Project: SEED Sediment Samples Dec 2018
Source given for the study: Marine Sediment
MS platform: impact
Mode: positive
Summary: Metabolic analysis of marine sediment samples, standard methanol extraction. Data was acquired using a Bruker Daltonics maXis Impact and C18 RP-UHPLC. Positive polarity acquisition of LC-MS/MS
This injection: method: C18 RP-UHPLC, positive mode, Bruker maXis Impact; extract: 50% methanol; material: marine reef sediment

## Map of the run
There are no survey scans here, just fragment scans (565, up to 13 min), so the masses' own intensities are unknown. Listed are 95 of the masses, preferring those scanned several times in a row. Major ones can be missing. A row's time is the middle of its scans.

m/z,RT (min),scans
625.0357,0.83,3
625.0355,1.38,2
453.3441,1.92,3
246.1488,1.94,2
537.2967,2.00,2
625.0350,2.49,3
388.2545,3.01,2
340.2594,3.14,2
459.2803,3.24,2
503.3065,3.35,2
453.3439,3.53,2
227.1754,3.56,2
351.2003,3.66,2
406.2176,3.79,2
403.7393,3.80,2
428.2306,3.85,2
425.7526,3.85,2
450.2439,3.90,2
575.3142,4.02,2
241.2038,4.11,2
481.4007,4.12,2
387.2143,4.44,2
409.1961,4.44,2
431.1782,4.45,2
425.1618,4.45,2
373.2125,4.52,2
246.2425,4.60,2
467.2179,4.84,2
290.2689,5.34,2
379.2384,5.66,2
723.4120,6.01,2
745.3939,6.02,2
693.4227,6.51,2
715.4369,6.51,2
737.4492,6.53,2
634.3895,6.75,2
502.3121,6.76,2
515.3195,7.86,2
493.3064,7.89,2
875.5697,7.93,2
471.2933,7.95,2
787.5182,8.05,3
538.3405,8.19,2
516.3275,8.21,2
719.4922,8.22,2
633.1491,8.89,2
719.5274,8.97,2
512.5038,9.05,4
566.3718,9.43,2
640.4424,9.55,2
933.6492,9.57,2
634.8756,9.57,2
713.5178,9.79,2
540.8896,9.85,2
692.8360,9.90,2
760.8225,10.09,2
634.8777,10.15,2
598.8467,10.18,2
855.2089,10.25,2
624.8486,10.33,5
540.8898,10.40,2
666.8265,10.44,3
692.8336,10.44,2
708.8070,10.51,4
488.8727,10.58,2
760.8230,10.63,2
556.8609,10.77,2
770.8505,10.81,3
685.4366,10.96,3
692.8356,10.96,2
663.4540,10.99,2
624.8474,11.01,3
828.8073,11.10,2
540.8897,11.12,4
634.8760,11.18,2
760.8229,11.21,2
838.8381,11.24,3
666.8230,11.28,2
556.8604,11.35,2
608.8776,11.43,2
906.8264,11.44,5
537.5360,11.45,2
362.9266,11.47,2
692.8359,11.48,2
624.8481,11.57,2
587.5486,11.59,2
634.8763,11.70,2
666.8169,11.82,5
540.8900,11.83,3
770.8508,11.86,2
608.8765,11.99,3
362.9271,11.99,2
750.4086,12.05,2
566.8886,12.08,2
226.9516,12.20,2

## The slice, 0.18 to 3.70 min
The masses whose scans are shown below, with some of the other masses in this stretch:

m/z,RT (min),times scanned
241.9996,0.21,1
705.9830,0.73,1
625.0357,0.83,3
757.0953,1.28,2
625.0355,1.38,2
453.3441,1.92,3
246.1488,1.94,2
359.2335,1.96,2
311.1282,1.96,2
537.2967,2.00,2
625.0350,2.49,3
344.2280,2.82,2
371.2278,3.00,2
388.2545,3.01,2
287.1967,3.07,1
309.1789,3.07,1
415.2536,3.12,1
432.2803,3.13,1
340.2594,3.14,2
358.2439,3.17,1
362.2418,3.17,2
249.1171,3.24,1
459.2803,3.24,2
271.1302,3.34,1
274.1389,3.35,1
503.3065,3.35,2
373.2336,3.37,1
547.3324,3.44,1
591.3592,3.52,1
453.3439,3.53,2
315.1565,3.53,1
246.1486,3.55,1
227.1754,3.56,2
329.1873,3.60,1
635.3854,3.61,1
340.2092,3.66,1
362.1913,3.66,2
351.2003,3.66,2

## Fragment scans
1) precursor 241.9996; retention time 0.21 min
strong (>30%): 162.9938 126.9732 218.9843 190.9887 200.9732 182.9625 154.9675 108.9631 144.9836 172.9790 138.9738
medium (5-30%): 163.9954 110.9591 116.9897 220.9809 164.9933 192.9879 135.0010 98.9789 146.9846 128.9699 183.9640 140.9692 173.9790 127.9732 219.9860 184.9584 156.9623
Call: Likely inorganic or metal-containing ion. (p = 0.80)

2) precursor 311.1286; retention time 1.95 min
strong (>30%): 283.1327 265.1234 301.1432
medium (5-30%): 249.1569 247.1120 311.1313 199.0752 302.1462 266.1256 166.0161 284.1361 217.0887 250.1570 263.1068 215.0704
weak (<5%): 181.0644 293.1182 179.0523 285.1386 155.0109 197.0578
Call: Mass differences fit CO to 283.1327, CH2O2 to 265.1234, CH2O2 + H2O to 247.1120. Tentative composition C19H19O4+.

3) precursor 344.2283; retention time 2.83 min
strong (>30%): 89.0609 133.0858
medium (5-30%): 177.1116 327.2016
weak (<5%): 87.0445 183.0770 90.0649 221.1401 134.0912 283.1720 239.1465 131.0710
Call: Ion formula C14H34NO8+; adduct and structure open. This ion alone may not settle the call.

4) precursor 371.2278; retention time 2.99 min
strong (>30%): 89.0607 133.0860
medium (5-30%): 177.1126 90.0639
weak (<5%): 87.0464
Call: Ion formula C16H35O9+; adduct and structure open. This ion alone may not settle the call.

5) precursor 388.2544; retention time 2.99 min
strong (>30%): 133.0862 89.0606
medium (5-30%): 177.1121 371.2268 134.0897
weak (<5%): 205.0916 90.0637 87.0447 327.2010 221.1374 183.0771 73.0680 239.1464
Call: Mass differences fit NH3 to 371.2268. [M+NH4]+ of C16H34O9, probably Octaethylene glycol, OCCOCCOCCOCCOCCOCCOCCOCCO. (p = 0.82). Likely class: Organooxygen compounds. A better scan would help confirm this.
Possible structures for C16H34O9 [M+NH4]+ (probability): Octaethylene glycol, OCCOCCOCCOCCOCCOCCOCCOCCO, p=0.82; none of these, p=0.18

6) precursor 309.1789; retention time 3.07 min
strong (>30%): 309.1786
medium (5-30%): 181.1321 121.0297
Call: Ion formula C14H26N2NaO4+; adduct and structure open. This ion alone may not settle the call.

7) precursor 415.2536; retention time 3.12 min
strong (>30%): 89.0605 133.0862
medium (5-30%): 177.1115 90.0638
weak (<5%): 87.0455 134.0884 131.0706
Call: Tentative composition C18H39O10+. This ion alone may not settle the call. (p = 0.86)

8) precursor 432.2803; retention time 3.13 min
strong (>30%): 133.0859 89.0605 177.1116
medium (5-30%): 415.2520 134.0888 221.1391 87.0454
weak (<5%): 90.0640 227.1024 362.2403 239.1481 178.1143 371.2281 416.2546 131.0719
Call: Mass differences fit NH3 to 415.2520. [M+NH4]+ of C18H38O10, probably Nonaethylene glycol, OCCOCCOCCOCCOCCOCCOCCOCCOCCO. (p = 0.87). Likely class: Organooxygen compounds.
Possible structures for C18H38O10 [M+NH4]+ (probability): Nonaethylene glycol, OCCOCCOCCOCCOCCOCCOCCOCCOCCO, p=0.87; none of these, p=0.13

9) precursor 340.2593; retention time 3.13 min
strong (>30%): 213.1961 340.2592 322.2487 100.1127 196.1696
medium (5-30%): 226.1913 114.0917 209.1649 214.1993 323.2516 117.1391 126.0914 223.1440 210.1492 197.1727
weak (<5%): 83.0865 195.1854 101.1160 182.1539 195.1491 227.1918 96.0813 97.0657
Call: Mass differences fit H2O to 322.2487. Ion C18H34N3O3+, likely [M+H]+ of C18H33N3O3; structure open. (p = 0.89).
Possible structures for C18H33N3O3 [M+H]+ (probability): O=C1CCCCCNC(=O)CCCCC(=O)NCCCCCCN1 (in silico), p=0.17; O=C1CCCCCNC(=O)CCCCCNC(=O)CCCCCN1, p=0.12; none of these, p=0.71

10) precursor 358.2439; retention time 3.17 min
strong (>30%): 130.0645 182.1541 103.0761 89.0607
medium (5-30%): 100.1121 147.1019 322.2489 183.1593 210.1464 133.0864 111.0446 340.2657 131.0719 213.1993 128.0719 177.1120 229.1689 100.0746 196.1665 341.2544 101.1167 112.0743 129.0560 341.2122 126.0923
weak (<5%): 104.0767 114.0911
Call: Ion formula C15H36NO8+; adduct and structure open. A better scan would help confirm this. (p = 0.97)

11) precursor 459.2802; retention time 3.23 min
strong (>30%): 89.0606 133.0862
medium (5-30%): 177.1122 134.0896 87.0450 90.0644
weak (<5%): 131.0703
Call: Ion formula C20H43O11+; adduct and structure open. This ion alone may not settle the call. (p = 0.91)

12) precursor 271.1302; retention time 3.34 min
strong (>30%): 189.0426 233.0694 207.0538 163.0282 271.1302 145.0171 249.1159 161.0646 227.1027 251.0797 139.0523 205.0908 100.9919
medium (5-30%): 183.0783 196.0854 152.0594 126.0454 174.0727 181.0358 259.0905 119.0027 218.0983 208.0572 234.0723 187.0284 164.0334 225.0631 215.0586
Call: Reads as calcium adduct ion (CaC9H24N2O3Na+). (p = 0.55)

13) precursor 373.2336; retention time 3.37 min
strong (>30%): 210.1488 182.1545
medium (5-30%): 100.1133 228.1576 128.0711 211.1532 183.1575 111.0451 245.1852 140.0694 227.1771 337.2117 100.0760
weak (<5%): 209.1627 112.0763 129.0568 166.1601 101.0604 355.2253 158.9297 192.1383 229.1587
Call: [M+H]+ of C18H32N2O6, probably O=C(O)CCCCC(=O)NCCCCCCNC(=O)CCCCC(=O)O. (p = 0.78).
Possible structures for C18H32N2O6 [M+H]+ (probability): O=C(O)CCCCC(=O)NCCCCCCNC(=O)CCCCC(=O)O, p=0.78; none of these, p=0.22

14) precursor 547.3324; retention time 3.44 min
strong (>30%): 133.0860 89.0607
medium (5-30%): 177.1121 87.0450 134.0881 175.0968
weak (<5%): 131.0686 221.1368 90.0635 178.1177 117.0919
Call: Tentative composition C24H51O13+. This ion alone may not settle the call. (p = 0.69)

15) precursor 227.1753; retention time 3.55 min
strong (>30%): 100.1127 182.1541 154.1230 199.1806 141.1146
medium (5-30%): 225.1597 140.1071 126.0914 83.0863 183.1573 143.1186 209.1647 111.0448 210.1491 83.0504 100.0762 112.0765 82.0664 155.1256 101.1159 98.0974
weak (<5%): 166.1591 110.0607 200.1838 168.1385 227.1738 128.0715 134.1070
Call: Mass differences fit H2O to 209.1647, CO to 199.1806, CH3NO to 182.1541. Tentatively 1,8-diazacyclotetradecane-2,7-dione, O=C1CCCCC(=O)NCCCCCCN1 (C12H22N2O2, [M+H]+). (p = 0.58).
Possible structures for C12H22N2O2 [M+H]+ (probability): 1,8-diazacyclotetradecane-2,7-dione, O=C1CCCCC(=O)NCCCCCCN1, p=0.58; none of these, p=0.42

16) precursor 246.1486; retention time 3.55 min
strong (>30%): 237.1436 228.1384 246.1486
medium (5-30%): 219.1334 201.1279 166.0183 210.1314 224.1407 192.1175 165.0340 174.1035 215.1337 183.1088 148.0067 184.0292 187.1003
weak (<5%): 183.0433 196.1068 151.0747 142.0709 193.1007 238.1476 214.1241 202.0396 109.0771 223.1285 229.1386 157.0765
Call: Mass differences fit H2O to 228.1384, CH3NO to 201.1279. No confident formula. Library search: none.

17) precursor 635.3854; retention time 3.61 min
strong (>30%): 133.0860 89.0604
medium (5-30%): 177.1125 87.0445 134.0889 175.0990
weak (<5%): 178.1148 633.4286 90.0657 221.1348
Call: Tentatively HO-PEG14-OH, OCCOCCOCCOCCOCCOCCOCCOCCOCCOCCOCCOCCOCCOCCO (C28H58O15, [M+H]+). This ion alone may not settle the call. (p = 0.52)

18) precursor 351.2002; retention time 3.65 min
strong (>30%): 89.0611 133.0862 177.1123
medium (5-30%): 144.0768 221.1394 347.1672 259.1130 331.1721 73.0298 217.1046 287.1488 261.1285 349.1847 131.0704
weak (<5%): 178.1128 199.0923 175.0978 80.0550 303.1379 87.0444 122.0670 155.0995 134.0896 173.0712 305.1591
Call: By mass alone: 144.0768 C5H10N3O2+, 133.0862 C6H13O3+, 131.0704 C6H11O3+. No confident formula. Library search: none.

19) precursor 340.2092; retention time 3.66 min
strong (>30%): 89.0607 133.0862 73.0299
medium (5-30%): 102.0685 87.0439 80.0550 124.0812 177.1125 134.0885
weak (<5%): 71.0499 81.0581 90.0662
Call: By mass alone: 133.0862 C6H13O3+, 87.0439 C4H7O2+. No confident formula. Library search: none.

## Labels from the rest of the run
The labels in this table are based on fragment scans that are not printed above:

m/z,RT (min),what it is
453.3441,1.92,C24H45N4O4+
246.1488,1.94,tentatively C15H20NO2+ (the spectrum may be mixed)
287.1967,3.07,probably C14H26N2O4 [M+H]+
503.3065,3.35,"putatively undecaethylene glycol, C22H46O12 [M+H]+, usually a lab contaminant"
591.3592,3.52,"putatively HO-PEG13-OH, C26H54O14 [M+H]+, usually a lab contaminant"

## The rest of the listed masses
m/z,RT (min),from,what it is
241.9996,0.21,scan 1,probably an inorganic or metal-containing ion
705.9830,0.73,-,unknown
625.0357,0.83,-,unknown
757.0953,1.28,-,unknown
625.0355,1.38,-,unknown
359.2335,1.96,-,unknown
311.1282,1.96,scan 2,tentatively C19H19O4+
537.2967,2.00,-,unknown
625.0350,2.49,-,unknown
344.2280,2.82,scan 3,probably C14H34NO8+
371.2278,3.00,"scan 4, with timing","probably [M+H]+ of the molecule that gives 388.2545 (likely Octaethylene glycol), usually a lab contaminant"
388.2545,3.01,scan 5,"likely Octaethylene glycol, C16H34O9 [M+NH4]+, usually a lab contaminant"
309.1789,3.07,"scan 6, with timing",probably [M+Na]+ of the molecule that gives 287.1967 (C14H26N2O4)
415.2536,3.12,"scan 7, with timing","probably [M+H]+ of the molecule that gives 432.2803 (likely Nonaethylene glycol), usually a lab contaminant"
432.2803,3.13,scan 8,"likely Nonaethylene glycol, C18H38O10 [M+NH4]+, usually a lab contaminant"
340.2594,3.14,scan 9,probably C18H33N3O3 [M+H]+
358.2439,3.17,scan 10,probably C15H36NO8+
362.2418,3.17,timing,probably [M+Na]+ of the molecule that gives 340.2594 (C18H33N3O3)
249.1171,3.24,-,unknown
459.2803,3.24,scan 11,"probably C20H43O11+, in a PEG-type series, so probably a contaminant"
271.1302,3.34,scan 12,probably a calcium adduct ion
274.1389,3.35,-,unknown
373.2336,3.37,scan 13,"likely O=C(O)CCCCC(=O)NCCCCCCNC(=O)CCCCC(=O)O, C18H32N2O6 [M+H]+, usually a lab contaminant"
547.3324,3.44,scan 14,"tentatively C24H51O13+, in a PEG-type series, so probably a contaminant"
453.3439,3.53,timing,"probably [2M+H]+ of the molecule that gives 227.1754 (tentatively 1,8-diazacyclotetradecane-2,7-dione), usually a lab contaminant"
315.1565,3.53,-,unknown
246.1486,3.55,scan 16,unknown
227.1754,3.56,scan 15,"tentatively 1,8-diazacyclotetradecane-2,7-dione, C12H22N2O2 [M+H]+, usually a lab contaminant"
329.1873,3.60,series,"likely an ethoxylated polymer, in a series 44.026 Da apart in neutral mass"
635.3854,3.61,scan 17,"tentatively HO-PEG14-OH, C28H58O15 [M+H]+, usually a lab contaminant"
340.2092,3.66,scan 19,unknown
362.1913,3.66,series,"likely an ethoxylated polymer, in a series 44.026 Da apart in neutral mass"
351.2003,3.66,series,"likely an ethoxylated polymer, in a series 44.026 Da apart in neutral mass"

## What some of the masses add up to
- At 3.01 min, 2 masses probably come from one molecule, likely Octaethylene glycol (C16H34O9), usually a lab contaminant: 388.2545 [M+NH4]+ and 371.2278 [M+H]+.
- At 3.07 min, 2 masses probably come from one molecule, C14H26N2O4: 287.1967 [M+H]+ and 309.1789 [M+Na]+.
- At 3.13 min, 2 masses probably come from one molecule, likely Nonaethylene glycol (C18H38O10), usually a lab contaminant: 432.2803 [M+NH4]+ and 415.2536 [M+H]+.
- At 3.14 min, 2 masses probably come from one molecule, C18H33N3O3: 340.2594 [M+H]+ and 362.2418 [M+Na]+.
- At 3.56 min, 2 masses probably come from one molecule, tentatively 1,8-diazacyclotetradecane-2,7-dione (C12H22N2O2), usually a lab contaminant: 227.1754 [M+H]+ and 453.3439 [2M+H]+.